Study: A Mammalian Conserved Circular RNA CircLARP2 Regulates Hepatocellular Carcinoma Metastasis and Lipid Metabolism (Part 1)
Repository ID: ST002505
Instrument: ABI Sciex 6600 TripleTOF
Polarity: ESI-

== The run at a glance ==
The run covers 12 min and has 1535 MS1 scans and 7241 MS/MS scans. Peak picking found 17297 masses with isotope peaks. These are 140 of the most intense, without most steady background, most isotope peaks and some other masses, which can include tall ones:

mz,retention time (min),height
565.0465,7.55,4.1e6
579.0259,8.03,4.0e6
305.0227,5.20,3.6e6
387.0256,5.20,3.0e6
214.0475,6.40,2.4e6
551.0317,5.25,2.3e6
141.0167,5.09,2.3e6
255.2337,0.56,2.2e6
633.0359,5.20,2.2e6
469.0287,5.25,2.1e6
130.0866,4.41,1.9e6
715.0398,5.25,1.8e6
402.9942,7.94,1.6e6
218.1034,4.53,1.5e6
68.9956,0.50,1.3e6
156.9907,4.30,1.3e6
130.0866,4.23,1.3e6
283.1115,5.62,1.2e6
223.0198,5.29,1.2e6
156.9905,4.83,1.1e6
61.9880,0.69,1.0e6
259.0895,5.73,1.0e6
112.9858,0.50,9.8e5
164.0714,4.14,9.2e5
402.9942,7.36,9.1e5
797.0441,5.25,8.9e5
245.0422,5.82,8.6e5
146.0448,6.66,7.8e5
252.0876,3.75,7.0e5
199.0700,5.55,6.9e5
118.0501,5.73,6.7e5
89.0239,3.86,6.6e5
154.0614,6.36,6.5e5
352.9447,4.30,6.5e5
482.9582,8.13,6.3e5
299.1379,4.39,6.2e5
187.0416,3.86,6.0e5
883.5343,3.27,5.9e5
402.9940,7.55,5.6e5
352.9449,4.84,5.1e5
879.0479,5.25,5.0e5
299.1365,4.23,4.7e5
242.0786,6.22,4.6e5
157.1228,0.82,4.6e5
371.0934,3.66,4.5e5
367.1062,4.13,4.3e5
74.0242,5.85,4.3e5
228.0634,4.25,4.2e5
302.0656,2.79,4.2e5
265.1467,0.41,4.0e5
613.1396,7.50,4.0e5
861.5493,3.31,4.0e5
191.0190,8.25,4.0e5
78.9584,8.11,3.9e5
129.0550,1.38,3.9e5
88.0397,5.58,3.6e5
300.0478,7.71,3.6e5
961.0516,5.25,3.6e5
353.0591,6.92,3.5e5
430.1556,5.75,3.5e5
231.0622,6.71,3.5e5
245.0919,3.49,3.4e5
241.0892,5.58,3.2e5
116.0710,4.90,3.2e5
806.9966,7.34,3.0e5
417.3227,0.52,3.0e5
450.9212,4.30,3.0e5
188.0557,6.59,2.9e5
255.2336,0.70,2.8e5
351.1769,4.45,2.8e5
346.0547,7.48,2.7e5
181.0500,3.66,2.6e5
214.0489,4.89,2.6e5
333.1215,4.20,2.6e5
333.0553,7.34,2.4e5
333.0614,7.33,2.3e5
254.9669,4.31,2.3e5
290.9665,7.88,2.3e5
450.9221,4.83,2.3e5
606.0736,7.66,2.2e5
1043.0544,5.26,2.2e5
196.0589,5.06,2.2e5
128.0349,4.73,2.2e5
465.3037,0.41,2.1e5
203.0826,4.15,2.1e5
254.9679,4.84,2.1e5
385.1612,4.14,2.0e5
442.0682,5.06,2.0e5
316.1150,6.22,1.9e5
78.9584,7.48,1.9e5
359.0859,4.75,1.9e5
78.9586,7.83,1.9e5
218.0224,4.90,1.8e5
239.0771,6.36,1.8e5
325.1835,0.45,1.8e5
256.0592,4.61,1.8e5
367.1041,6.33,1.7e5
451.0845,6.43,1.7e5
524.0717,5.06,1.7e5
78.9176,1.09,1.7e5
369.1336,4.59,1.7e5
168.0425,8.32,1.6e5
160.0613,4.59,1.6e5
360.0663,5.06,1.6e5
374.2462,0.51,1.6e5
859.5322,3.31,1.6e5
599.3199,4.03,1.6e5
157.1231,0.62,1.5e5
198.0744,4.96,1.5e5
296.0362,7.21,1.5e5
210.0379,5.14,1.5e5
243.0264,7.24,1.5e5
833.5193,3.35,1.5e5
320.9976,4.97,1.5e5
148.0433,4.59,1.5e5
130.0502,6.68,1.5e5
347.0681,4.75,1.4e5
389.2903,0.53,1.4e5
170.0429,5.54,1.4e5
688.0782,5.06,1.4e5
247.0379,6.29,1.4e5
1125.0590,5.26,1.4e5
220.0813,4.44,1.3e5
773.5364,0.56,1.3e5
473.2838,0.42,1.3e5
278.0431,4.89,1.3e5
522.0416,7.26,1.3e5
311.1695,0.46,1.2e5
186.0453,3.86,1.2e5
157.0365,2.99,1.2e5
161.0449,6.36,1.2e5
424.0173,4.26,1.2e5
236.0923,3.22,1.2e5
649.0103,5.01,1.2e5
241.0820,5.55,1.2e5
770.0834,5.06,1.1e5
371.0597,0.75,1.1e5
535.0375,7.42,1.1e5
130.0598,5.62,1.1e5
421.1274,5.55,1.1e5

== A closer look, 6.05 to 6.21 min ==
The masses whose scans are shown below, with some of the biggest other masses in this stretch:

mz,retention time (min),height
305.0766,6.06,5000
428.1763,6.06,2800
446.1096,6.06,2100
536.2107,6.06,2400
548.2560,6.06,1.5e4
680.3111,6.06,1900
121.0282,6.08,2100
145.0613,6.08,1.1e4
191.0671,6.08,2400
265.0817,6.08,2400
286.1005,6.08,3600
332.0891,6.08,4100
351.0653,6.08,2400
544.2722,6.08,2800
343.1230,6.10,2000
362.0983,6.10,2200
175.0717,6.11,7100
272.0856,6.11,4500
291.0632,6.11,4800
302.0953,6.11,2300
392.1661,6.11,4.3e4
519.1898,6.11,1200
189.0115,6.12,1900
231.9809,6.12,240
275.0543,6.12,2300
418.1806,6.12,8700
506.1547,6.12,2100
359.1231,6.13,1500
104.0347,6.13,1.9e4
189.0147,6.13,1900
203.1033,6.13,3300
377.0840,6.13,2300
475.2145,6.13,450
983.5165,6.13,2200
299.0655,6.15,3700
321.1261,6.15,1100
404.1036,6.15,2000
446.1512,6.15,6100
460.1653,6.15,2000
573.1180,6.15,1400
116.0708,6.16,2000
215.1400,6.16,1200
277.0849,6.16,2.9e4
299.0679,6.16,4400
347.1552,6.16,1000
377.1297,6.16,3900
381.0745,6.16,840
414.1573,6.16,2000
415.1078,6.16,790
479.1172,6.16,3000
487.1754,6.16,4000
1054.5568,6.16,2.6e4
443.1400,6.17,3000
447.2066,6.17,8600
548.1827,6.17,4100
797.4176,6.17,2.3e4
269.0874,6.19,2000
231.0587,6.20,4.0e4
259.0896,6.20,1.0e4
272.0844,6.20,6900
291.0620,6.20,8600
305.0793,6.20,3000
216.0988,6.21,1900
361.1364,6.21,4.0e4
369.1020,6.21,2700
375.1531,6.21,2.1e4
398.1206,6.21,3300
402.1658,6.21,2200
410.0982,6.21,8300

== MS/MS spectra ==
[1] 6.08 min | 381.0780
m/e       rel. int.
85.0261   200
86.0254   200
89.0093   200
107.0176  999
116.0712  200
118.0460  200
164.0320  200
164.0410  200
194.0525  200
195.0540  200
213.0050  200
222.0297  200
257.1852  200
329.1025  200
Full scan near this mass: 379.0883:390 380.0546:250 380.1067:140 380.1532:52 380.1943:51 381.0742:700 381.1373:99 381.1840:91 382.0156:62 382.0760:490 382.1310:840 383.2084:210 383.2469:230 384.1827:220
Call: Small ions: 116.0712 C5H10NO2-, 86.0254 C3H4NO2-.

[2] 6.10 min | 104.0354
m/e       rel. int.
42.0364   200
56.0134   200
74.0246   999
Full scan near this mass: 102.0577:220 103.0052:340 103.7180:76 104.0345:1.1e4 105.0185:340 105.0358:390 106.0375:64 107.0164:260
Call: Likely formula C3H7NO3 ([M-H]-, ion C3H6NO3-).
Fragment ions: 74.0246 = C2H4NO2- (CH2O lost); 56.0134 = C2H2NO- (CH4O2 lost)
Ranked candidates for C3H7NO3 [M-H]-: SERINE, NC(CO)C(=O)O: 0.15; other: 0.85

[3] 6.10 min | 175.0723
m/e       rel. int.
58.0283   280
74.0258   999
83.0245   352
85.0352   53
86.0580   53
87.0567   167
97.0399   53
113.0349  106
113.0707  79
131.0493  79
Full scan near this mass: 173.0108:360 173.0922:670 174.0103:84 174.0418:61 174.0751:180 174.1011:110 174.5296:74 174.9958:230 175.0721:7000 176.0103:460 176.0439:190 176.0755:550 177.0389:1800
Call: Likely formula C6H12N2O4 ([M-H]-, ion C6H11N2O4-). Class: Carboxylic acids and derivatives.
Fragment ions: 113.0707 = C5H9N2O- (CH2O3 lost); 113.0349 = C4H5N2O2- (C2H6O2 lost); 97.0399 = C4H5N2O- (C2H6O3 lost); 87.0567 = C3H7N2O- (C3H4O3 lost); 83.0245 = C3H3N2O- (C3H8O3 lost); 74.0258 = C2H4NO2- (C4H7NO2 lost)
Ranked candidates for C6H12N2O4 [M-H]-: Glycyl-dl-threonine, CC(O)C(NC(=O)CN)C(=O)O: 0.35; H-Thr-Gly-OH, CC(O)C(N)C(=O)NCC(=O)O: 0.05; other: 0.60

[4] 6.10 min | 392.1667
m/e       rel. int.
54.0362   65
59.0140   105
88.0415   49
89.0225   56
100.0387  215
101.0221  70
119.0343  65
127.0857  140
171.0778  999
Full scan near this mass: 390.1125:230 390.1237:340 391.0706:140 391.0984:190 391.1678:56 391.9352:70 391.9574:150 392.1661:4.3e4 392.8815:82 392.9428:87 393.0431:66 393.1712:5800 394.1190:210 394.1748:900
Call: Likely formula C15H27N3O9 ([M-H]-, ion C15H26N3O9-). Class: Organooxygen compounds.
Fragment ions: 171.0778 = C7H11N2O3-; 119.0343 = C4H7O4-; 88.0415 = C3H6NO2-; 59.0140 = C2H3O2-
Ranked candidates for C15H27N3O9 [M-H]-: CC(=O)NC1C(OC(C)C(N)C(=O)NC(C)C(=O)O)OC(CO)C(O)C1O (in silico): 0.09; CC(=O)NC1C(OC(C)C(NC(=O)C(C)N)C(=O)O)OC(CO)C(O)C1O (in silico): 0.05; other: 0.86

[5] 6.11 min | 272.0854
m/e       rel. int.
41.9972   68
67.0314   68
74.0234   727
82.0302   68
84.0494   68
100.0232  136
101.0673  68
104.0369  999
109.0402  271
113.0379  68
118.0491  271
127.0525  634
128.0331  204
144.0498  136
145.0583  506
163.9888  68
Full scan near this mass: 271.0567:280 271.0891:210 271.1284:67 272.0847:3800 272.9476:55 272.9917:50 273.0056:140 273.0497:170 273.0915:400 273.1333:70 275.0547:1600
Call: Small ions: 109.0402 C5H5N2O-, 82.0302 C4H4NO-, 74.0234 C2H4NO2-.

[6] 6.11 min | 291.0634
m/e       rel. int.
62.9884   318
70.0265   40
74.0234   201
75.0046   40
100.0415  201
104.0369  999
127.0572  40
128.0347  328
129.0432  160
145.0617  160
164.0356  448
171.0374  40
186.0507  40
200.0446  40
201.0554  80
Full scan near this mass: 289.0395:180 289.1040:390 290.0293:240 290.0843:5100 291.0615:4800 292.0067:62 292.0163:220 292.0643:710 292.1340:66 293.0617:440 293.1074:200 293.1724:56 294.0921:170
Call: Small ions: 128.0347 C5H6NO3-, 100.0415 C4H6NO2-, 74.0234 C2H4NO2-.

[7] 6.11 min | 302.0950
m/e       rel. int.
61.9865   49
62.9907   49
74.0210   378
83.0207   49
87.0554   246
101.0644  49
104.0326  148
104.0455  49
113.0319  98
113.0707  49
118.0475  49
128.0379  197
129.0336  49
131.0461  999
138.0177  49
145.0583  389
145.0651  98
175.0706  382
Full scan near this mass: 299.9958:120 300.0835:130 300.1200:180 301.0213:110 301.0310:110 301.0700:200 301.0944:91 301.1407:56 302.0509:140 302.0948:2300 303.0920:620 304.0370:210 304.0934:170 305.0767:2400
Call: Best ion formula, uncertain: C15H13FN3O3-.
Fragment ions: 145.0651 = C10H9O- (C5H4FN3O2 lost); 131.0461 = C4H7N2O3- (C11H6FN lost); 129.0336 = C9H5O- (C6H8FN3O2 lost); 113.0707 = C5H9N2O- (C10H4FNO2 lost); 87.0554 = C3H7N2O-

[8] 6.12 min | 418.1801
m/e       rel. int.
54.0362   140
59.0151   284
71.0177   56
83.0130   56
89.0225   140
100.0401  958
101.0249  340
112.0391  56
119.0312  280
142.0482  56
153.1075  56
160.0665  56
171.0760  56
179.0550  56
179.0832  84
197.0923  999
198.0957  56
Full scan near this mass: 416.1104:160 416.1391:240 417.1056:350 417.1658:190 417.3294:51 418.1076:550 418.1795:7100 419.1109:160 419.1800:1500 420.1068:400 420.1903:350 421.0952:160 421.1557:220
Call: Likely formula C17H29N3O9 ([M-H]-, ion C17H28N3O9-).
Fragment ions: 197.0923 = C9H13N2O3-; 179.0832 = C9H11N2O2-; 179.0550 = C6H11O6-; 171.0760 = C7H11N2O3-; 112.0391 = C5H6NO2-; 101.0249 = C4H5O3-; 100.0401 = C4H6NO2-; 83.0130 = C4H3O2-; 59.0151 = C2H3O2-
Ranked candidates for C17H29N3O9 [M-H]-: CC(=O)NC1C(OC(C)C(N)C(=O)N2CCCC2C(=O)O)OC(CO)C(O)C1O (in silico): 0.11; CC(=O)NC1C(OC(C)C(NC(=O)C2CCCN2)C(=O)O)OC(CO)C(O)C1O (in silico): 0.07; other: 0.82

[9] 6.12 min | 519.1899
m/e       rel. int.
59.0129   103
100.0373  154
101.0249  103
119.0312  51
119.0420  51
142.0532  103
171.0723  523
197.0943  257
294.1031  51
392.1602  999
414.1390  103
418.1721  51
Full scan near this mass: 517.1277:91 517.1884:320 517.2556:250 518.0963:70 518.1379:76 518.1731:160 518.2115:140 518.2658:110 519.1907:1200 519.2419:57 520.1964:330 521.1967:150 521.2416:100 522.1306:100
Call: Small ions: 101.0249 C4H5O3-, 59.0129 C2H3O2-.

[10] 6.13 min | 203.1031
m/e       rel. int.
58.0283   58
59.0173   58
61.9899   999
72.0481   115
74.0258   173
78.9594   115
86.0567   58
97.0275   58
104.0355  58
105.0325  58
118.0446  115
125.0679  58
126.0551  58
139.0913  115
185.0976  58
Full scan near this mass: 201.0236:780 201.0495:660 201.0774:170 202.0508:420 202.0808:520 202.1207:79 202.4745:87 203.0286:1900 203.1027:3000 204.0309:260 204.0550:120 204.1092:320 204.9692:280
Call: Ion formula C8H15N2O4-; adduct and structure open. This scan alone may not settle the call. Some main peaks are unassigned, so the spectrum may be mixed.

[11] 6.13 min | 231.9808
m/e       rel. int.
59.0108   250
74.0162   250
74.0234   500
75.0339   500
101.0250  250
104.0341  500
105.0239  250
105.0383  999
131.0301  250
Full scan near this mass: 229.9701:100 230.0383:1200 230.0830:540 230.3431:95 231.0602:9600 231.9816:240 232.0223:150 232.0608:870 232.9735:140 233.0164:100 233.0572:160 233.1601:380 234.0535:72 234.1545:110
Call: Unknown. The spectrum may be mixed.

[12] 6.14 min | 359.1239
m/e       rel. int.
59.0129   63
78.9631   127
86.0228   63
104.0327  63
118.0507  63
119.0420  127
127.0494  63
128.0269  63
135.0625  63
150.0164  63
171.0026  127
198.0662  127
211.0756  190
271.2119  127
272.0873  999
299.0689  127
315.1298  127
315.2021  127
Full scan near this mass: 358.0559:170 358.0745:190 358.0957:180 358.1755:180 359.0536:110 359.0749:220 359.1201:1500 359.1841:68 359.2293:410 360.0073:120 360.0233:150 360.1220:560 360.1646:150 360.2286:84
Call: Small ions: 118.0507 C4H8NO3-, 59.0129 C2H3O2-.

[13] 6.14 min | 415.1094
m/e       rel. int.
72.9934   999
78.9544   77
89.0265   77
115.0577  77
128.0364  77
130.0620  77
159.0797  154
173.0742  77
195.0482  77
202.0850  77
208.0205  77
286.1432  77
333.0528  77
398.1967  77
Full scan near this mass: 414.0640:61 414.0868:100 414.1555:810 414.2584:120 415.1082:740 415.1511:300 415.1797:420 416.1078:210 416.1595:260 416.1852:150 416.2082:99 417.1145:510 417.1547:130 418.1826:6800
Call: Tentative formulas, best first: C19H19N4O5S- 0.09. Small ions: 72.9934 C2HO3-. The spectrum may be mixed.

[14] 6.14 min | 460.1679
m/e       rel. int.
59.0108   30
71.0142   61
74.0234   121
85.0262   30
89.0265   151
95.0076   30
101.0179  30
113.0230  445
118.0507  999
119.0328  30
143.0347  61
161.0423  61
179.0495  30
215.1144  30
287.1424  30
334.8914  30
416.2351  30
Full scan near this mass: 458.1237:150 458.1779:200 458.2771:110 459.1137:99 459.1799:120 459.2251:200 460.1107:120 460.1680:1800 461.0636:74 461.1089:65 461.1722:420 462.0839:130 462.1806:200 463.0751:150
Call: Small ions: 118.0507 C4H8NO3-, 74.0234 C2H4NO2-, 71.0142 C3H3O2-.

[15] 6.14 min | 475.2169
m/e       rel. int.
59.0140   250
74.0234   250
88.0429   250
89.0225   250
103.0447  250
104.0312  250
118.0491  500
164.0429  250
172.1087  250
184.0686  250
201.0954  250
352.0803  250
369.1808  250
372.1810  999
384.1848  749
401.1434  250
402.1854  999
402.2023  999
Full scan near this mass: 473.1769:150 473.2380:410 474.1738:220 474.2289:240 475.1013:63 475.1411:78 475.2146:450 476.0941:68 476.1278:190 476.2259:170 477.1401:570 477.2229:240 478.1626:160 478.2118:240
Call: Small ions: 74.0234 C2H4NO2-, 59.0140 C2H3O2-.

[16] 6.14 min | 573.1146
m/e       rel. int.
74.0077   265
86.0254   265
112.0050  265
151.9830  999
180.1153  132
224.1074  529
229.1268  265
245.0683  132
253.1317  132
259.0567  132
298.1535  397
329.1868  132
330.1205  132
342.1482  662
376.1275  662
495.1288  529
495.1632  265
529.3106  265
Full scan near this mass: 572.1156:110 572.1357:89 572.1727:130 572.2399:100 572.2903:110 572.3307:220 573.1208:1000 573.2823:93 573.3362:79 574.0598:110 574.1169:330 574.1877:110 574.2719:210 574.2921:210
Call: Small ions: 112.0050 C4H2NO3-, 86.0254 C3H4NO2-.

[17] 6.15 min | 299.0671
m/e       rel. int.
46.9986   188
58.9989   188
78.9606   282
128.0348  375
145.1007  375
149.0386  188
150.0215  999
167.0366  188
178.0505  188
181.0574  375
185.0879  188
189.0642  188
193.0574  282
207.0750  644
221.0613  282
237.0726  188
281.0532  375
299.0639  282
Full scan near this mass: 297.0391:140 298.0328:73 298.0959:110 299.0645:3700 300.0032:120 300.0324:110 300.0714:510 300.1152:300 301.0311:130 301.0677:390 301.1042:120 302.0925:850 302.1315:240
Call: Ion formula C10H16N2NaO5S-; adduct and structure open. Another ion of the same compound would help confirm this.

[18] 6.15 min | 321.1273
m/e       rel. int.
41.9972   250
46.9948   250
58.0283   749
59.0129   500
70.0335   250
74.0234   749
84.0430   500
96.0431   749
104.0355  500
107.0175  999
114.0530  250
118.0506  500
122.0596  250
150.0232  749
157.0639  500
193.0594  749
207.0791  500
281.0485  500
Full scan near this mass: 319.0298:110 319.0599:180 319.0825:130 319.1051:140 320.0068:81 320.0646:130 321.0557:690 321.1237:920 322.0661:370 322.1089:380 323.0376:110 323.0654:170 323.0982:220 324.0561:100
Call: Small ions: 118.0506 C4H8NO3-, 104.0355 C3H6NO3-, 74.0234 C2H4NO2-, 59.0129 C2H3O2-.

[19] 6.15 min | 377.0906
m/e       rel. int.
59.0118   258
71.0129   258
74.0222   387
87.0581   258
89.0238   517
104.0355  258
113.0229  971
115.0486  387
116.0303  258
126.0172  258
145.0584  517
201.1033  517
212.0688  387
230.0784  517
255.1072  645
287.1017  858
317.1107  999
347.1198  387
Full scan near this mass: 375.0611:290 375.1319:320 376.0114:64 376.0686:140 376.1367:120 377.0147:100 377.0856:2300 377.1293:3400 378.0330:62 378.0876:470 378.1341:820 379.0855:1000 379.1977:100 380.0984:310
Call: Small ions: 104.0355 C3H6NO3-, 89.0238 C3H5O3-, 71.0129 C3H3O2-.

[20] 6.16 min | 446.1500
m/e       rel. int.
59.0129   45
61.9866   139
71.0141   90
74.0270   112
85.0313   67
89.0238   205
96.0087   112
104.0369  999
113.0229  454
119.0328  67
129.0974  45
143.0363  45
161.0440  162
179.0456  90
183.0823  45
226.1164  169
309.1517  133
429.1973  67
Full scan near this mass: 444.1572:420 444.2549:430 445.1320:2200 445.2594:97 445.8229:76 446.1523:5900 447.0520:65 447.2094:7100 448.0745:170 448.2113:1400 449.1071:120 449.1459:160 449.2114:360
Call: Small ions: 96.0087 C4H2NO2-, 89.0238 C3H5O3-, 71.0141 C3H3O2-.

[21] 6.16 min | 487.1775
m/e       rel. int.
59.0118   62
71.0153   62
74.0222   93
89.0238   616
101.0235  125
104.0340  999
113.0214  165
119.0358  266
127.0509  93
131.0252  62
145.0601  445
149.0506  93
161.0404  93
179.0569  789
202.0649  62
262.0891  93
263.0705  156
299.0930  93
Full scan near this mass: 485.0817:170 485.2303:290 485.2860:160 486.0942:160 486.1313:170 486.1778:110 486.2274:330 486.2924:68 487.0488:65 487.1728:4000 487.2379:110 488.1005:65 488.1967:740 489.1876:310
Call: Small ions: 104.0340 C3H6NO3-, 89.0238 C3H5O3-.

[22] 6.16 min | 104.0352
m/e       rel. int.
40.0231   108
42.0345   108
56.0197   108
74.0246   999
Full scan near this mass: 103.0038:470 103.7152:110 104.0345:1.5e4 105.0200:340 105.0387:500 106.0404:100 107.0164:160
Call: Likely formula C3H7NO3 ([M-H]-, ion C3H6NO3-).
Fragment ions: 74.0246 = C2H4NO2- (CH2O lost); 42.0345 = C2H4N- (CH2O3 lost)
Ranked candidates for C3H7NO3 [M-H]-: SERINE, NC(CO)C(=O)O: 0.16; other: 0.84

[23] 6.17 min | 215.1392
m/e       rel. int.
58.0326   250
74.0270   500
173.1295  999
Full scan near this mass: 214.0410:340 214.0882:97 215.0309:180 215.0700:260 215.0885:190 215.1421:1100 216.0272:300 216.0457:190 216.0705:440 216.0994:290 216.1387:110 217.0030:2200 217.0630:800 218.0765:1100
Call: Likely formula C10H20N2O3 ([M-H]-, ion C10H19N2O3-). Class: Carboxylic acids and derivatives.
Fragment ions: 173.1295 = C8H17N2O2- (C2H2O lost)
Ranked candidates for C10H20N2O3 [M-H]-: CC(=O)NCCCCNCCCC(=O)O (in silico): 0.09; N2-acetyl,N6,N6-dimethyllysine, CC(=O)NC(CCCCN(C)C)C(=O)O: 0.04; other: 0.87

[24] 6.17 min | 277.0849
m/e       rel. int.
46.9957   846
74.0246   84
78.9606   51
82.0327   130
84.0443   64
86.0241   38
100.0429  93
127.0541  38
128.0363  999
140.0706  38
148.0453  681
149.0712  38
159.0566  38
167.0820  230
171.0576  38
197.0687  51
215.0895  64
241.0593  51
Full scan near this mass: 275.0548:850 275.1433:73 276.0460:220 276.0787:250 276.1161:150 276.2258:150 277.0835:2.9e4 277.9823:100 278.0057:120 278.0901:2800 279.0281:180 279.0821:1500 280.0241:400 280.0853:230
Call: Ion formula C10H17N2O5S-; adduct and structure open. Class: Carboxylic acids and derivatives.
Fragment ions: 167.0820 = C8H11N2O2- (C2H6O3S lost); 128.0363 = C5H6NO3- (C5H11NO2S lost); 84.0443 = C4H6NO- (C6H11NO4S lost); 74.0246 = C2H4NO2-; 46.9957 = CH3S-

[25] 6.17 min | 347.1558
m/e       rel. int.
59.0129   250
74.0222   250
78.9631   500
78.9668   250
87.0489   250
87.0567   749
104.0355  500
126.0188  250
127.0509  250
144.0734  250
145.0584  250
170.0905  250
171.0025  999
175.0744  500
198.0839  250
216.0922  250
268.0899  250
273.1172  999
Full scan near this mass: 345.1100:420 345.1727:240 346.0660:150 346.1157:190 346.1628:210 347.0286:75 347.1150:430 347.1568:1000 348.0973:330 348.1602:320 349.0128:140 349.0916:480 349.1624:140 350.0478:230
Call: Small ions: 104.0355 C3H6NO3-, 87.0567 C3H7N2O-, 59.0129 C2H3O2-.

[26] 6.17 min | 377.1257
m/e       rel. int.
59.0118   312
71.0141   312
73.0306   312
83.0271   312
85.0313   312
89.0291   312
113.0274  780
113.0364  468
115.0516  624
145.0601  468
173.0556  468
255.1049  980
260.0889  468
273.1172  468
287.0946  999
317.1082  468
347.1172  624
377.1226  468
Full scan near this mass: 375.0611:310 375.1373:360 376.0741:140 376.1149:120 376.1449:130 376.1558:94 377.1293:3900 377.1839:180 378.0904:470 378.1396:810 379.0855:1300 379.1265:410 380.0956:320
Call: Small ions: 173.0556 C6H9N2O4-, 73.0306 C3H5O2-, 71.0141 C3H3O2-.

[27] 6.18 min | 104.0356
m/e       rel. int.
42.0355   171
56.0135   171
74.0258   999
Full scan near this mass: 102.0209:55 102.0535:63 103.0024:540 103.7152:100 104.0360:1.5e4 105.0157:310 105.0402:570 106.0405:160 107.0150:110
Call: Tentatively SERINE, NC(CO)C(=O)O (C3H7NO3, [M-H]-). Class: Carboxylic acids and derivatives.
Fragment ions: 74.0258 = C2H4NO2- (CH2O lost); 56.0135 = C2H2NO- (CH4O2 lost); 42.0355 = C2H4N- (CH2O3 lost)
Ranked candidates for C3H7NO3 [M-H]-: SERINE, NC(CO)C(=O)O: 0.66; other: 0.34

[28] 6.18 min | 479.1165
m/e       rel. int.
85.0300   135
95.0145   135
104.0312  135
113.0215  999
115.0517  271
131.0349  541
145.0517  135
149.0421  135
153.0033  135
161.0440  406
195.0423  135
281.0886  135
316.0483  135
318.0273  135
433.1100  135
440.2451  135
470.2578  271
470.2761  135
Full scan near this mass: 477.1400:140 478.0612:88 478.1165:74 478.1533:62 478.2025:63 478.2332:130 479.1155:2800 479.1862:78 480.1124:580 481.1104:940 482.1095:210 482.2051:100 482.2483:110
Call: Best ion formula, uncertain: C16H28ClO14-. Another ion of the same compound would help confirm this.

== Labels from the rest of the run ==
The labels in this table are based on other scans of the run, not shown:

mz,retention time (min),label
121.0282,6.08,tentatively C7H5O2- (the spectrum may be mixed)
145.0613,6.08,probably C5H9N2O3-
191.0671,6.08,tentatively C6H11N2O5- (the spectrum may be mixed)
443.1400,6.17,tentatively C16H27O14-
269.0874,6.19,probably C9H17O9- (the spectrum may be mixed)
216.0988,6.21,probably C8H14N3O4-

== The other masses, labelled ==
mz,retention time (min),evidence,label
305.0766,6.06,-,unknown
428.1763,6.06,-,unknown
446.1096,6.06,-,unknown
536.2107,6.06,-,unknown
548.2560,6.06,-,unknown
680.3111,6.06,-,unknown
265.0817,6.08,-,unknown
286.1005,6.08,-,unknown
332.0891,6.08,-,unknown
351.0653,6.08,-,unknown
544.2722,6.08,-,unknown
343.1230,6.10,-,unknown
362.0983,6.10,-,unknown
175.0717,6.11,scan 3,probably C6H12N2O4 [M-H]-
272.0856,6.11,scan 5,unknown
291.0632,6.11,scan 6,unknown
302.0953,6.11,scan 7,tentatively C15H13FN3O3-
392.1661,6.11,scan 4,probably C15H27N3O9 [M-H]-
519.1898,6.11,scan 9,unknown
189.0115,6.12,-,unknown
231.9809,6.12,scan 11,unknown
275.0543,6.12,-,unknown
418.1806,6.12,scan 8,probably C17H29N3O9 [M-H]-
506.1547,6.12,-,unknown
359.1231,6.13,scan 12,unknown
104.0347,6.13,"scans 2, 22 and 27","tentatively SERINE, C3H7NO3 [M-H]-"
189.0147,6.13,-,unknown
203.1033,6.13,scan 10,probably C8H15N2O4- (the spectrum may be mixed)
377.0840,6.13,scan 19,unknown
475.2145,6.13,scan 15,unknown
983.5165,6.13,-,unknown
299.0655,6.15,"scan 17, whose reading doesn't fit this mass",unknown
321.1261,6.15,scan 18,unknown
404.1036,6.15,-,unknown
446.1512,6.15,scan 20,unknown
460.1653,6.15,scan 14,unknown
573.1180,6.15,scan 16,unknown
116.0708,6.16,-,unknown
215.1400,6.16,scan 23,probably C10H20N2O3 [M-H]-
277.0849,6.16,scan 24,C10H17N2O5S-
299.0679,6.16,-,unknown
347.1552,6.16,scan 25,unknown
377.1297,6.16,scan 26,unknown
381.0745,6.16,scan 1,unknown
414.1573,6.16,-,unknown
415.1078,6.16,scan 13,unknown
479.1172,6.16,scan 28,tentatively C16H28ClO14-
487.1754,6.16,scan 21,unknown
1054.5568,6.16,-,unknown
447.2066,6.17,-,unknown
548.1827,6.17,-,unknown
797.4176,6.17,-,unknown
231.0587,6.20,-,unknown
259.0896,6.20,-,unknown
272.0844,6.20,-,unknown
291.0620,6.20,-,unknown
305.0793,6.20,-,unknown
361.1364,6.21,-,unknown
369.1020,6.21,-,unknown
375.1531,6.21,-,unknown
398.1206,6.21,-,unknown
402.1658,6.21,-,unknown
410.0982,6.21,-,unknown